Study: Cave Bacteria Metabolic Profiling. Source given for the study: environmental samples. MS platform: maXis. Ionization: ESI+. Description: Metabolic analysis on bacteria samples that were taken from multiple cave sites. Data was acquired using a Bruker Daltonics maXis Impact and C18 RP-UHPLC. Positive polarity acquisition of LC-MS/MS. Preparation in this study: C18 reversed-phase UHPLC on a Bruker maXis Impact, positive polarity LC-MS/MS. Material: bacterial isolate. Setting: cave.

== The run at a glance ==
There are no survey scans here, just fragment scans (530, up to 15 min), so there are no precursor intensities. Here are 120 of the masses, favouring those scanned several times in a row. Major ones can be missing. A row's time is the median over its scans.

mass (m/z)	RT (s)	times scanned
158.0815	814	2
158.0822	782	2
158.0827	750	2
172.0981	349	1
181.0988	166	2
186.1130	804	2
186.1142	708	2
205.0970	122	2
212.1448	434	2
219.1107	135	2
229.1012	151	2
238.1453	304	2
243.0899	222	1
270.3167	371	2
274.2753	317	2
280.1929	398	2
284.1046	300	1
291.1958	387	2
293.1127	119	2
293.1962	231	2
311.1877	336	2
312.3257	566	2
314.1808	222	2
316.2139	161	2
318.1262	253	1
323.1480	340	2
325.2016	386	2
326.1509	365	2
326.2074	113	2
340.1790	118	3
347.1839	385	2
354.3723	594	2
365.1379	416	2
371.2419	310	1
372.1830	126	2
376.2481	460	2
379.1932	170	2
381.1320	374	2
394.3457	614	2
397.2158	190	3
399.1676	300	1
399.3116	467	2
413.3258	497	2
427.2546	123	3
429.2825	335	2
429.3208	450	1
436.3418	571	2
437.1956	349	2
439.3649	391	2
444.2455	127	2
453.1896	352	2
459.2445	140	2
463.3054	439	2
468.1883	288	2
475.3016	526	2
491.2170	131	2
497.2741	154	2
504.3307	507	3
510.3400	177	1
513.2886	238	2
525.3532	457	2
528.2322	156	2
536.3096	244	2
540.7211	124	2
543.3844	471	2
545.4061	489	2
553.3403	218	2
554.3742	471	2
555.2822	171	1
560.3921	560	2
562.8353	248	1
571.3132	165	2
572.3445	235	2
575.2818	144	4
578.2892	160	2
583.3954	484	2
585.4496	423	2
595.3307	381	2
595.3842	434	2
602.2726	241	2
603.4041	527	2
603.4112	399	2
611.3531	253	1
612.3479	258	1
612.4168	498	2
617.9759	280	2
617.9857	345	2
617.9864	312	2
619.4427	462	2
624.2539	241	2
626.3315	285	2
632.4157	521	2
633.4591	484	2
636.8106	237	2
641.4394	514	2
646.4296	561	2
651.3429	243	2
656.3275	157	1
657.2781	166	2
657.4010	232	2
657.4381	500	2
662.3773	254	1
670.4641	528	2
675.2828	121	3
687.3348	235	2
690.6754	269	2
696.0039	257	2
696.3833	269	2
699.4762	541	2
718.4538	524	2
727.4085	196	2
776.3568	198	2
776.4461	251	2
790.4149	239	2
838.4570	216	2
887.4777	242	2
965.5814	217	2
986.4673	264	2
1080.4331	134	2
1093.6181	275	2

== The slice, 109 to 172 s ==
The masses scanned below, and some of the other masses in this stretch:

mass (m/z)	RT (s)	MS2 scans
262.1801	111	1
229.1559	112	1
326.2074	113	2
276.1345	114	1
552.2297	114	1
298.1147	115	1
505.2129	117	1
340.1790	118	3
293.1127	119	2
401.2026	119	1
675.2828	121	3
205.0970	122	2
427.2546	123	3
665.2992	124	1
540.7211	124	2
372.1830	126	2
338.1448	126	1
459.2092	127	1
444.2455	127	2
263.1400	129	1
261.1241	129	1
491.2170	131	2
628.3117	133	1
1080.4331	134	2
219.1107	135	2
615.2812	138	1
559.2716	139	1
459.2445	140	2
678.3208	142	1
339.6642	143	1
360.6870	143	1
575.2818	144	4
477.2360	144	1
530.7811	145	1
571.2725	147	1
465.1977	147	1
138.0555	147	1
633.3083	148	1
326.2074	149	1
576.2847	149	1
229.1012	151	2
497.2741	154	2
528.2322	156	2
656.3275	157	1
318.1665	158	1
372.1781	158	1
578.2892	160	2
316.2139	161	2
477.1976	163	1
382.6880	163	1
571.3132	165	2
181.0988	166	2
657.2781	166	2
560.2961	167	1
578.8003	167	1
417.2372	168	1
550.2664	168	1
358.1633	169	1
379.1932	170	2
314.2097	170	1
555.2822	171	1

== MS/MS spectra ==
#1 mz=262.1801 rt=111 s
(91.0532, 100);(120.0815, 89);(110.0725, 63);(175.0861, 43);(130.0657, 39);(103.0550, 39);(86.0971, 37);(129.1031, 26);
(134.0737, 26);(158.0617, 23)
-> Ion C16H24NO2+, likely [M+H]+ of C16H23NO2; structure open. Some main peaks are unassigned, so the spectrum may be mixed.

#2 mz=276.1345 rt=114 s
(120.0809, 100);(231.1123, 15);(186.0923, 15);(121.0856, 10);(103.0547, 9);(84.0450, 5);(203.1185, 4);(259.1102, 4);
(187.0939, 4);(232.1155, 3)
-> [M+H]+ of C14H17N3O3; a weak lead is Cyclo(S-Phe-S-Gln), NC(=O)CCC1NC(=O)C(Cc2ccccc2)NC1=O or something close to it. Confidence 0.65.
Assigned peaks:
- m/z 259.1102 C14H15N2O3+
- m/z 231.1123 C13H15N2O2+
- m/z 203.1185 C12H15N2O+
- m/z 186.0923 C12H12NO+
- m/z 120.0809 C8H10N+
- m/z 103.0547 C8H7+
- m/z 84.0450 C4H6NO+

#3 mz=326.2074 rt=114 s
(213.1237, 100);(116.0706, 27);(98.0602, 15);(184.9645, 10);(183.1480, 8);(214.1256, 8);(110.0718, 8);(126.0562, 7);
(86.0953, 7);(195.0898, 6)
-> Ion C16H28N3O4+, likely [M+H]+ of C16H27N3O4; structure open. Confidence 0.84.
Chance of each structure for C16H27N3O4 [M+H]+:
- Ile-Pro-Pro, CCC(C)C(N)C(=O)N1CCCC1C(=O)N1CCCC1C(=O)O: 0.34
- Leu-Pro-Pro, CC(C)CC(N)C(=O)N1CCCC1C(=O)N1CCCC1C(=O)O: 0.32
- something else: 0.34
Assigned peaks:
- m/z 213.1237 C10H17N2O3+
- m/z 183.1480 C10H19N2O+
- m/z 126.0562 C6H8NO2+
- m/z 116.0706 C5H10NO2+
- m/z 110.0718 C5H8N3+
- m/z 98.0602 C5H8NO+
- m/z 86.0953 C5H12N+

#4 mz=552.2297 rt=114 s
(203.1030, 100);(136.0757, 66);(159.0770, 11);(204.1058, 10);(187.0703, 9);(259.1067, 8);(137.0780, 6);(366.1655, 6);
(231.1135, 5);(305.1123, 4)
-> [M+H]+ of C24H33N5O10; a weak lead is CC(NC(=O)C(N)CC(=O)O)C(=O)NC(Cc1ccc(O)cc1)C(=O)N1CCCC1C(=O)NC(CO)C(=O)O or something close to it. Confidence 0.53. Likely class: Polypeptides.
Assigned peaks:
- m/z 231.1135 C13H15N2O2+
- m/z 203.1030 C8H15N2O4+
- m/z 187.0703 C7H11N2O4+
- m/z 159.0770 C6H11N2O3+
- m/z 136.0757 C8H10NO+

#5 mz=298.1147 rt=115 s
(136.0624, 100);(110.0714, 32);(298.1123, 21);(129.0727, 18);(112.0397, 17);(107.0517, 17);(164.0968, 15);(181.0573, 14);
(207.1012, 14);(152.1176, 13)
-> Elutes with scan 2, and the two masses fit one molecule, C14H17N3O3, as [M+H]+ there and [M+Na]+ here. [M+Na]+ of C14H17N3O3; a weak lead is Cyclo(S-Phe-S-Gln), NC(=O)CCC1NC(=O)C(Cc2ccccc2)NC1=O or something close to it. This ion alone may not settle the call. Confidence 0.59.
Assigned peaks:
- m/z 181.0573 C6H10N2NaO3+
- m/z 112.0397 C5H6NO2+
- m/z 110.0714 C5H8N3+

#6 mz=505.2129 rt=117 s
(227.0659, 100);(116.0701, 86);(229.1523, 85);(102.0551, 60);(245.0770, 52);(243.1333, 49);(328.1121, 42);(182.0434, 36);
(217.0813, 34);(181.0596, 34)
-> Tentative composition C20H33N4O11+. Confidence 0.51.
Assigned peaks:
- m/z 328.1121 C13H18N3O7+
- m/z 245.0770 C9H13N2O6+
- m/z 243.1333 C11H19N2O4+
- m/z 229.1523 C11H21N2O3+
- m/z 227.0659 C9H11N2O5+
- m/z 217.0813 C8H13N2O5+
- m/z 181.0596 C8H9N2O3+
- m/z 116.0701 C5H10NO2+
- m/z 102.0551 C4H8NO2+

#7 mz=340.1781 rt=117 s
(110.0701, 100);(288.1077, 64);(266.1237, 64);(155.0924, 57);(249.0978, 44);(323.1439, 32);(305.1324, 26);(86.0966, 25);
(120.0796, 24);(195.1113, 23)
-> Likely metal adduct ion. Confidence 0.62.

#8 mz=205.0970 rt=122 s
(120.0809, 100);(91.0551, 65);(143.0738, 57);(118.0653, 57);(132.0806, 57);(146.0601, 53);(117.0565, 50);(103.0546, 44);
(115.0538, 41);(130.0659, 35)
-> [M+H]+ of C11H12N2O2, probably Tryptophan, NC(Cc1c[nH]c2ccccc12)C(=O)O. Confidence 0.77.
Chance of each structure for C11H12N2O2 [M+H]+:
- Tryptophan, NC(Cc1c[nH]c2ccccc12)C(=O)O: 0.77
- 2-benzyl-1,3-diazinane-4,6-dione, O=C1CC(=O)NC(Cc2ccccc2)N1: 0.05
- something else: 0.18
Assigned peaks:
- m/z 146.0601 C9H8NO+
- m/z 132.0806 C9H10N+ from *Cc1c[nH]c2ccccc12
- m/z 130.0659 C9H8N+ indolylmethyl (quinolinium)
- m/z 120.0809 C8H10N+
- m/z 118.0653 C8H8N+ from *c1c[nH]c2ccccc12
- m/z 115.0538 C9H7+
- m/z 103.0546 C8H7+
- m/z 91.0551 C7H7+

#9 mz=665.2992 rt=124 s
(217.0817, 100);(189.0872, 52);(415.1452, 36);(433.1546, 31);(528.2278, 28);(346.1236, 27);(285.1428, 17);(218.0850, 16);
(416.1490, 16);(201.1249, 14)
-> Ion C26H45N6O14+, likely [M+H]+ of C26H44N6O14; structure open. Confidence 0.90.
Assigned peaks:
- m/z 201.1249 C9H17N2O3+

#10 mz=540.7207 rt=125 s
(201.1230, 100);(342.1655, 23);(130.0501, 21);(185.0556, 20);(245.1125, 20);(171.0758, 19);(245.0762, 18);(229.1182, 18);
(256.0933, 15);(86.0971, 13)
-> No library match. No confident formula. Small ions: 86.0971 C5H12N+.

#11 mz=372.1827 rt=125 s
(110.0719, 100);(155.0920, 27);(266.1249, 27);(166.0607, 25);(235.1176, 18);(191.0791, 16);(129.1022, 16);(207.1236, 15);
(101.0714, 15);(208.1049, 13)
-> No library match. No confident formula. Small ions: 101.0714 C4H9N2O+.

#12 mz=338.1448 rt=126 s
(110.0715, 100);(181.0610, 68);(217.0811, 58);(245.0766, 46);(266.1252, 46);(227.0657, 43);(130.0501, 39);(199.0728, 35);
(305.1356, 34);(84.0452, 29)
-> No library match. No confident formula. Small ions: 84.0452 C4H6NO+.

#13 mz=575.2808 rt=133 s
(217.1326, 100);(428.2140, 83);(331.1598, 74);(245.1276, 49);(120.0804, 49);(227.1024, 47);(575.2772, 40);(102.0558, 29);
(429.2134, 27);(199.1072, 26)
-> Likely NC(=O)CCC(NC(=O)C1CCCN1C(=O)C1CCCN1C(=O)C(N)Cc1ccccc1)C(=O)NC(CO)C(=O)O or a close isomer (C27H38N6O8, [M+H]+). Confidence 0.72.
Assigned peaks:
- m/z 575.2772 precursor
- m/z 245.1276 C14H17N2O2+
- m/z 217.1326 C13H17N2O+
- m/z 199.1072 C9H15N2O3+
- m/z 120.0804 C8H10N+
- m/z 102.0558 C4H8NO2+

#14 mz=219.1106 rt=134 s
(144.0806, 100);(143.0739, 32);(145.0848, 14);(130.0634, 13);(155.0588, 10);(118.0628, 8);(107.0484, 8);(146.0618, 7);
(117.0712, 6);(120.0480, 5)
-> Tentative composition C12H15N2O2+. This scan alone may not settle the call. Confidence 0.77.
Chance of each structure for C12H14N2O2 [M+H]+:
- COC(=O)NCCc1c[nH]c2ccccc12: 0.10
- N-hydroxy-N-[2-(1H-indol-3-yl)ethyl]acetamide, CC(=O)N(O)CCc1c[nH]c2ccccc12: 0.03
- something else: 0.87
Assigned peaks:
- m/z 155.0588 C10H7N2+
- m/z 146.0618 C9H8NO+
- m/z 144.0806 C10H10N+
- m/z 130.0634 C9H8N+
- m/z 117.0712 C9H9+
- m/z 107.0484 C7H7O+

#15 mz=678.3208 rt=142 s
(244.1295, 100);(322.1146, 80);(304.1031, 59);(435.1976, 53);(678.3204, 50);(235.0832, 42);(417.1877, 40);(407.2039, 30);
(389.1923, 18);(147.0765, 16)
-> Tentative composition C29H44N9O10+. Confidence 0.61.
Assigned peaks:
- m/z 678.3204 precursor
- m/z 147.0765 C5H11N2O3+

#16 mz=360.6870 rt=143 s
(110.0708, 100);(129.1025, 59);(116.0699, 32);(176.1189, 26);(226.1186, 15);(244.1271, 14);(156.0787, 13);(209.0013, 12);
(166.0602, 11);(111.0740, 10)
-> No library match. No confident formula. Small ions: 116.0699 C5H10NO2+.

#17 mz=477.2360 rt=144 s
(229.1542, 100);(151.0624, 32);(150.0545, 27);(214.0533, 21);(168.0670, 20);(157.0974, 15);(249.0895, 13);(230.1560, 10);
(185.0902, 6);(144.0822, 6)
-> Ion C20H37N4O7S+, likely [M+H]+ of C20H36N4O7S; structure open. Confidence 0.88.
Chance of each structure for C20H36N4O7S [M+H]+:
- CCC(C)C(NC(=O)C1CCCN1C(=O)C(CCS(C)=O)NC(=O)C(N)C(C)O)C(=O)O (in silico): 0.08
- CC(C)CC(NC(=O)C1CCCN1C(=O)C(CCS(C)=O)NC(=O)C(N)C(C)O)C(=O)O (in silico): 0.03
- something else: 0.89
Assigned peaks:
- m/z 229.1542 C11H21N2O3+
- m/z 214.0533 C9H12NO3S+
- m/z 157.0974 C7H13N2O2+
- m/z 151.0624 C6H7N4O+
- m/z 150.0545 C8H8NO2+
- m/z 144.0822 C10H10N+

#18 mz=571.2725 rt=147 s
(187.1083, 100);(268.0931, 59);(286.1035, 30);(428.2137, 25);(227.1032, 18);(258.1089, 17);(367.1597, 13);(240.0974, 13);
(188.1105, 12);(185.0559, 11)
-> Ion C24H39N6O10+, likely [M+H]+ of C24H38N6O10; structure open. This scan alone may not settle the call. Confidence 0.75.
Assigned peaks:
- m/z 286.1035 C11H16N3O6+
- m/z 268.0931 C11H14N3O5+
- m/z 258.1089 C10H16N3O5+
- m/z 240.0974 C10H14N3O4+
- m/z 187.1083 C8H15N2O3+

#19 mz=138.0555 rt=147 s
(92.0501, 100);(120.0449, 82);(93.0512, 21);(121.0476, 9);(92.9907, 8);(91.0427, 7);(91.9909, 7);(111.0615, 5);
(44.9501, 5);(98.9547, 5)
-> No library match. Candidate ion formulas, none certain: C7H8NO2+, score 0.97. If right, neutral C7H7NO2, [M+H]+. Under C7H8NO2+: peaks explained: 120.0449 C7H6NO+, 92.0501 C6H6N+. Neutral losses: H2O to 120.0449, CH2O2 to 92.0501.

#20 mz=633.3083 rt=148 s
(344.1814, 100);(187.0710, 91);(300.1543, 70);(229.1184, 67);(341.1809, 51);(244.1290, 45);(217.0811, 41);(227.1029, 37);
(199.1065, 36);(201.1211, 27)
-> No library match. No confident formula.

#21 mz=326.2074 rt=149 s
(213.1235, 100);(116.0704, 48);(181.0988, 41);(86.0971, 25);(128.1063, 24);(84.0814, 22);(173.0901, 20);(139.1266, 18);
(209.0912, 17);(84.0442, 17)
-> Ion C16H28N3O4+, likely [M+H]+ of C16H27N3O4; structure open. Confidence 0.78.
Chance of each structure for C16H27N3O4 [M+H]+:
- Ile-Pro-Pro, CCC(C)C(N)C(=O)N1CCCC1C(=O)N1CCCC1C(=O)O: 0.32
- Leu-Pro-Pro, CC(C)CC(N)C(=O)N1CCCC1C(=O)N1CCCC1C(=O)O: 0.28
- something else: 0.40
Assigned peaks:
- m/z 213.1235 C10H17N2O3+
- m/z 209.0912 C10H13N2O3+
- m/z 181.0988 C9H13N2O2+
- m/z 173.0901 C7H13N2O3+
- m/z 128.1063 C7H14NO+
- m/z 116.0704 C5H10NO2+
- m/z 86.0971 C5H12N+
- m/z 84.0814 C5H10N+
- m/z 84.0442 C4H6NO+

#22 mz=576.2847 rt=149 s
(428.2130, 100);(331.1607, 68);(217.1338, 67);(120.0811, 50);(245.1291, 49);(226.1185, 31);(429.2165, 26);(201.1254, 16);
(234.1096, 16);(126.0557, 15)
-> Tentative composition C27H39N6O8+. The selected precursor is its M+1 isotope peak. Confidence 0.71.

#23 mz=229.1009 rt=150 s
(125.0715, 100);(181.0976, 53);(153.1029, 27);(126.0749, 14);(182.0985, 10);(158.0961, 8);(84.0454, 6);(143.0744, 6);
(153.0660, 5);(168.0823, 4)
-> [M+H]+ of C10H16N2O2S; a weak lead is cyclo(methionylpropyl), CSCCC1NC(=O)C2CCCN2C1=O or something close to it. Confidence 0.54.
Assigned peaks:
- m/z 181.0976 C9H13N2O2+
- m/z 153.1029 C8H13N2O+
- m/z 153.0660 C7H9N2O2+
- m/z 125.0715 C6H9N2O+
- m/z 84.0454 C4H6NO+

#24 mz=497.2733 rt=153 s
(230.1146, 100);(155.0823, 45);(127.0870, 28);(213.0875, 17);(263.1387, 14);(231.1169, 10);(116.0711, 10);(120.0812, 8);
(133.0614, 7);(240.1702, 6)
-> [M+H]+ of C22H36N6O7; a weak lead is CCC(C)C(NC(=O)C1CCCN1C(=O)CN)C(=O)N1CCCC1C(=O)NC(CC(N)=O)C(=O)O or something close to it. Confidence 0.52. Likely class: Polypeptides.
Assigned peaks:
- m/z 263.1387 C14H19N2O3+
- m/z 240.1702 C12H22N3O2+
- m/z 230.1146 C9H16N3O4+
- m/z 155.0823 C7H11N2O2+
- m/z 133.0614 C4H9N2O3+
- m/z 127.0870 C6H11N2O+
- m/z 120.0812 C8H10N+
- m/z 116.0711 C5H10NO2+

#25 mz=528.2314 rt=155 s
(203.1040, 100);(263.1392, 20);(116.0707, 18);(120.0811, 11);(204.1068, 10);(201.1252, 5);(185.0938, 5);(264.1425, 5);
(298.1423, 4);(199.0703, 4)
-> Tentative composition C22H34N5O10+. This scan alone may not settle the call. Confidence 0.72.
Assigned peaks:
- m/z 263.1392 C14H19N2O3+
- m/z 203.1040 C8H15N2O4+
- m/z 185.0938 C8H13N2O3+
- m/z 120.0811 C8H10N+
- m/z 116.0707 C5H10NO2+

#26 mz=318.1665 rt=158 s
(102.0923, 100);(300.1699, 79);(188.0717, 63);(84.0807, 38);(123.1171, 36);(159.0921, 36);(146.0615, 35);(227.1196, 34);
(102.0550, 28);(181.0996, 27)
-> Ion C13H24N3O6+, likely [M+H]+ of C13H23N3O6; structure open. This scan alone may not settle the call. Confidence 0.71.
Assigned peaks:
- m/z 188.0717 C11H10NO2+
- m/z 159.0921 C10H11N2+
- m/z 146.0615 C9H8NO+
- m/z 123.1171 C9H15+
- m/z 102.0923 C5H12NO+
- m/z 102.0550 C4H8NO2+
- m/z 84.0807 C5H10N+

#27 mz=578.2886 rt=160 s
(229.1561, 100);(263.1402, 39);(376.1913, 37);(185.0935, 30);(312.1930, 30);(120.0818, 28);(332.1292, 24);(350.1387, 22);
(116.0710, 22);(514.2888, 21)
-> Ion C24H44N5O9S+, likely [M+H]+ of C24H43N5O9S; structure open. Confidence 0.85.
Assigned peaks:
- m/z 350.1387 C13H24N3O6S+
- m/z 332.1292 C13H22N3O5S+
- m/z 185.0935 C8H13N2O3+
- m/z 120.0818 C8H10N+
- m/z 116.0710 C5H10NO2+

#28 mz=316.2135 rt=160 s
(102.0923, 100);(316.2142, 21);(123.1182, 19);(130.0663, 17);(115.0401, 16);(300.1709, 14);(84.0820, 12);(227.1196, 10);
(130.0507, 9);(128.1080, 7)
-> Tentative composition C16H30NO5+. This scan alone may not settle the call. Confidence 0.74.
Assigned peaks:
- m/z 316.2142 precursor
- m/z 130.0663 C9H8N+
- m/z 130.0507 C5H8NO3+
- m/z 128.1080 C7H14NO+
- m/z 123.1182 C9H15+
- m/z 115.0401 C5H7O3+
- m/z 102.0923 C5H12NO+
- m/z 84.0820 C5H10N+

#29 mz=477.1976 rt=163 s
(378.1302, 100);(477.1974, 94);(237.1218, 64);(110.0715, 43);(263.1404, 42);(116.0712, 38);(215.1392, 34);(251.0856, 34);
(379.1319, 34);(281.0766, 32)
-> Ion C20H30N4NaO8+, likely [M+Na]+ of C20H30N4O8; structure open. This ion alone may not settle the call. Confidence 0.71.
Assigned peaks:
- m/z 477.1974 precursor
- m/z 116.0712 C5H10NO2+
- m/z 110.0715 C5H8N3+

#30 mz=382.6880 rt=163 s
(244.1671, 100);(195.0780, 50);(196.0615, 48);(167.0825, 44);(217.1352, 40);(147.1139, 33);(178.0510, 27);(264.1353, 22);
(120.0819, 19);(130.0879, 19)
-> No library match. No confident formula.

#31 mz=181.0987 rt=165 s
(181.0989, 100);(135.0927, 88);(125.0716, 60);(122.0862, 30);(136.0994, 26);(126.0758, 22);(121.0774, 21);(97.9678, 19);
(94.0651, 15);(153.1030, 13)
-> Tentative composition C9H13N2O2+. This scan alone may not settle the call. Confidence 0.89.
Assigned peaks:
- m/z 181.0989 precursor
- m/z 153.1030 C8H13N2O+
- m/z 135.0927 C8H11N2+
- m/z 125.0716 C6H9N2O+
- m/z 121.0774 C7H9N2+
- m/z 94.0651 C6H8N+

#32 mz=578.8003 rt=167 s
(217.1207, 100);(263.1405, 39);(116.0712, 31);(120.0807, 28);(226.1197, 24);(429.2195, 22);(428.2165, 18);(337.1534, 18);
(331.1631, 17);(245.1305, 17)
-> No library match. No confident formula. Small ions: 116.0712 C5H10NO2+.

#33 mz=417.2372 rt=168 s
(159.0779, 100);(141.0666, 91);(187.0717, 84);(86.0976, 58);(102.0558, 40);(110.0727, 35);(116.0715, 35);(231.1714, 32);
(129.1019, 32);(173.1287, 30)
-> Ion C18H33N4O7+, likely [M+H]+ of C18H32N4O7; structure open. Confidence 0.82.
Assigned peaks:
- m/z 231.1714 C11H23N2O3+
- m/z 187.0717 C7H11N2O4+
- m/z 173.1287 C8H17N2O2+
- m/z 159.0779 C6H11N2O3+
- m/z 141.0666 C6H9N2O2+
- m/z 129.1019 C6H13N2O+
- m/z 116.0715 C5H10NO2+
- m/z 102.0558 C4H8NO2+
- m/z 86.0976 C5H12N+

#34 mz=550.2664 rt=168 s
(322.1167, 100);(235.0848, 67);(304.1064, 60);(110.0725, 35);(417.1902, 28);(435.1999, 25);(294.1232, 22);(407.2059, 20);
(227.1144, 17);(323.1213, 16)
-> Ion C24H36N7O8+, likely [M+H]+ of C24H35N7O8; structure open. This scan alone may not settle the call. Confidence 0.71.
Assigned peaks:
- m/z 322.1167 C13H16N5O5+

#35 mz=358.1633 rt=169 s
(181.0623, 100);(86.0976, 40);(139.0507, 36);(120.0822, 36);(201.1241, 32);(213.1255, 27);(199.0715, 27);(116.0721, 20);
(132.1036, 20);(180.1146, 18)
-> Tentative composition C15H24N3O7+. This scan alone may not settle the call. Confidence 0.74.
Assigned peaks:
- m/z 201.1241 C9H17N2O3+
- m/z 199.0715 C8H11N2O4+
- m/z 181.0623 C8H9N2O3+
- m/z 139.0507 C6H7N2O2+
- m/z 132.1036 C6H14NO2+
- m/z 120.0822 C8H10N+
- m/z 116.0721 C5H10NO2+
- m/z 86.0976 C5H12N+

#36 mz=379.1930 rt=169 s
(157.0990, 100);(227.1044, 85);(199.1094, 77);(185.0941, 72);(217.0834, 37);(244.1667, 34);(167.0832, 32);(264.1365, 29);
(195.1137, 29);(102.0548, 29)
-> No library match. No confident formula. Small ions: 102.0548 C4H8NO2+.

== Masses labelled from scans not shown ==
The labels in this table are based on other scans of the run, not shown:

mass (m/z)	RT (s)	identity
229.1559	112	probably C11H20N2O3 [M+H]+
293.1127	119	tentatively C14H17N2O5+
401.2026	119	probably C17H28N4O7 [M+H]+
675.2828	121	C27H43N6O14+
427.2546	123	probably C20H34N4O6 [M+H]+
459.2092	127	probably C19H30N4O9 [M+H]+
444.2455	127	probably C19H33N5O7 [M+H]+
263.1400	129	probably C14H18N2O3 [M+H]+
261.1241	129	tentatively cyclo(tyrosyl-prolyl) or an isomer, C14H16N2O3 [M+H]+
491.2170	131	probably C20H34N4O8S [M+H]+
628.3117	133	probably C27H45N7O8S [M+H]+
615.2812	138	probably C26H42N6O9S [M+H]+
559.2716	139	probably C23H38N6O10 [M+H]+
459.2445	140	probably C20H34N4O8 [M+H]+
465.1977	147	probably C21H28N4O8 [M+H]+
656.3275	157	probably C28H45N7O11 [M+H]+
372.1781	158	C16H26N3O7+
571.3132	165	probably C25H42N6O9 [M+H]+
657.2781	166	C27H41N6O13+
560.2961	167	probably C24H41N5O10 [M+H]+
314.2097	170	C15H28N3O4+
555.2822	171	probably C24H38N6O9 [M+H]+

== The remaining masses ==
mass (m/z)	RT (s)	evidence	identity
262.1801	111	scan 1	probably C16H23NO2 [M+H]+ (the spectrum may be mixed)
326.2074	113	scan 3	probably C16H27N3O4 [M+H]+
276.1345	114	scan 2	tentatively Cyclo(S-Phe-S-Gln) or an isomer, C14H17N3O3 [M+H]+
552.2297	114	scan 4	tentatively CC(NC(=O)C(N)CC(=O)O)C(=O)NC(Cc1ccc(O)cc1)C(=O)N1CCCC1C(=O)NC(CO)C(=O)O or an isomer, C24H33N5O10 [M+H]+
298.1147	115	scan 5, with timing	probably [M+Na]+ of the molecule that gives 276.1345 (tentatively Cyclo(S-Phe-S-Gln) or an isomer)
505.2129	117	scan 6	tentatively C20H33N4O11+
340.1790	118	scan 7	probably a metal adduct ion
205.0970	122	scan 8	likely Tryptophan, C11H12N2O2 [M+H]+
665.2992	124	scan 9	probably C26H44N6O14 [M+H]+
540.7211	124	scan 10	unknown
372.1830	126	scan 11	unknown
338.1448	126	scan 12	unknown
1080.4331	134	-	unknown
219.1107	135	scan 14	tentatively C12H15N2O2+
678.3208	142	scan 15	tentatively C29H44N9O10+
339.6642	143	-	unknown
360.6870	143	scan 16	unknown
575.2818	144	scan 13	likely NC(=O)CCC(NC(=O)C1CCCN1C(=O)C1CCCN1C(=O)C(N)Cc1ccccc1)C(=O)NC(CO)C(=O)O or an isomer, C27H38N6O8 [M+H]+
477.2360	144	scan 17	probably C20H36N4O7S [M+H]+
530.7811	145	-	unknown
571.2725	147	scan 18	probably C24H38N6O10 [M+H]+
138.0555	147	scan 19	unknown
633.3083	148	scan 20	unknown
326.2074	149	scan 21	probably C16H27N3O4 [M+H]+
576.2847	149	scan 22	perhaps an isotope peak of C27H39N6O8+
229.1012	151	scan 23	tentatively cyclo(methionylpropyl) or an isomer, C10H16N2O2S [M+H]+
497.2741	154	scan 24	tentatively CCC(C)C(NC(=O)C1CCCN1C(=O)CN)C(=O)N1CCCC1C(=O)NC(CC(N)=O)C(=O)O or an isomer, C22H36N6O7 [M+H]+
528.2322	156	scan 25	tentatively C22H34N5O10+
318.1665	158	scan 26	probably C13H23N3O6 [M+H]+
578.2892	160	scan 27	probably C24H43N5O9S [M+H]+
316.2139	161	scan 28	tentatively C16H30NO5+
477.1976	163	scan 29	probably C20H30N4O8 [M+Na]+
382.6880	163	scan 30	unknown
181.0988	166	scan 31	tentatively C9H13N2O2+
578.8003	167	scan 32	unknown
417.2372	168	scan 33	probably C18H32N4O7 [M+H]+
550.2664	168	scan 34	probably C24H35N7O8 [M+H]+
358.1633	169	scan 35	tentatively C15H24N3O7+
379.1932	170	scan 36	unknown

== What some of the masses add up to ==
- At 114 s, 2 masses probably come from one molecule, tentatively Cyclo(S-Phe-S-Gln) or an isomer (C14H17N3O3): 276.1345 [M+H]+ and 298.1147 [M+Na]+.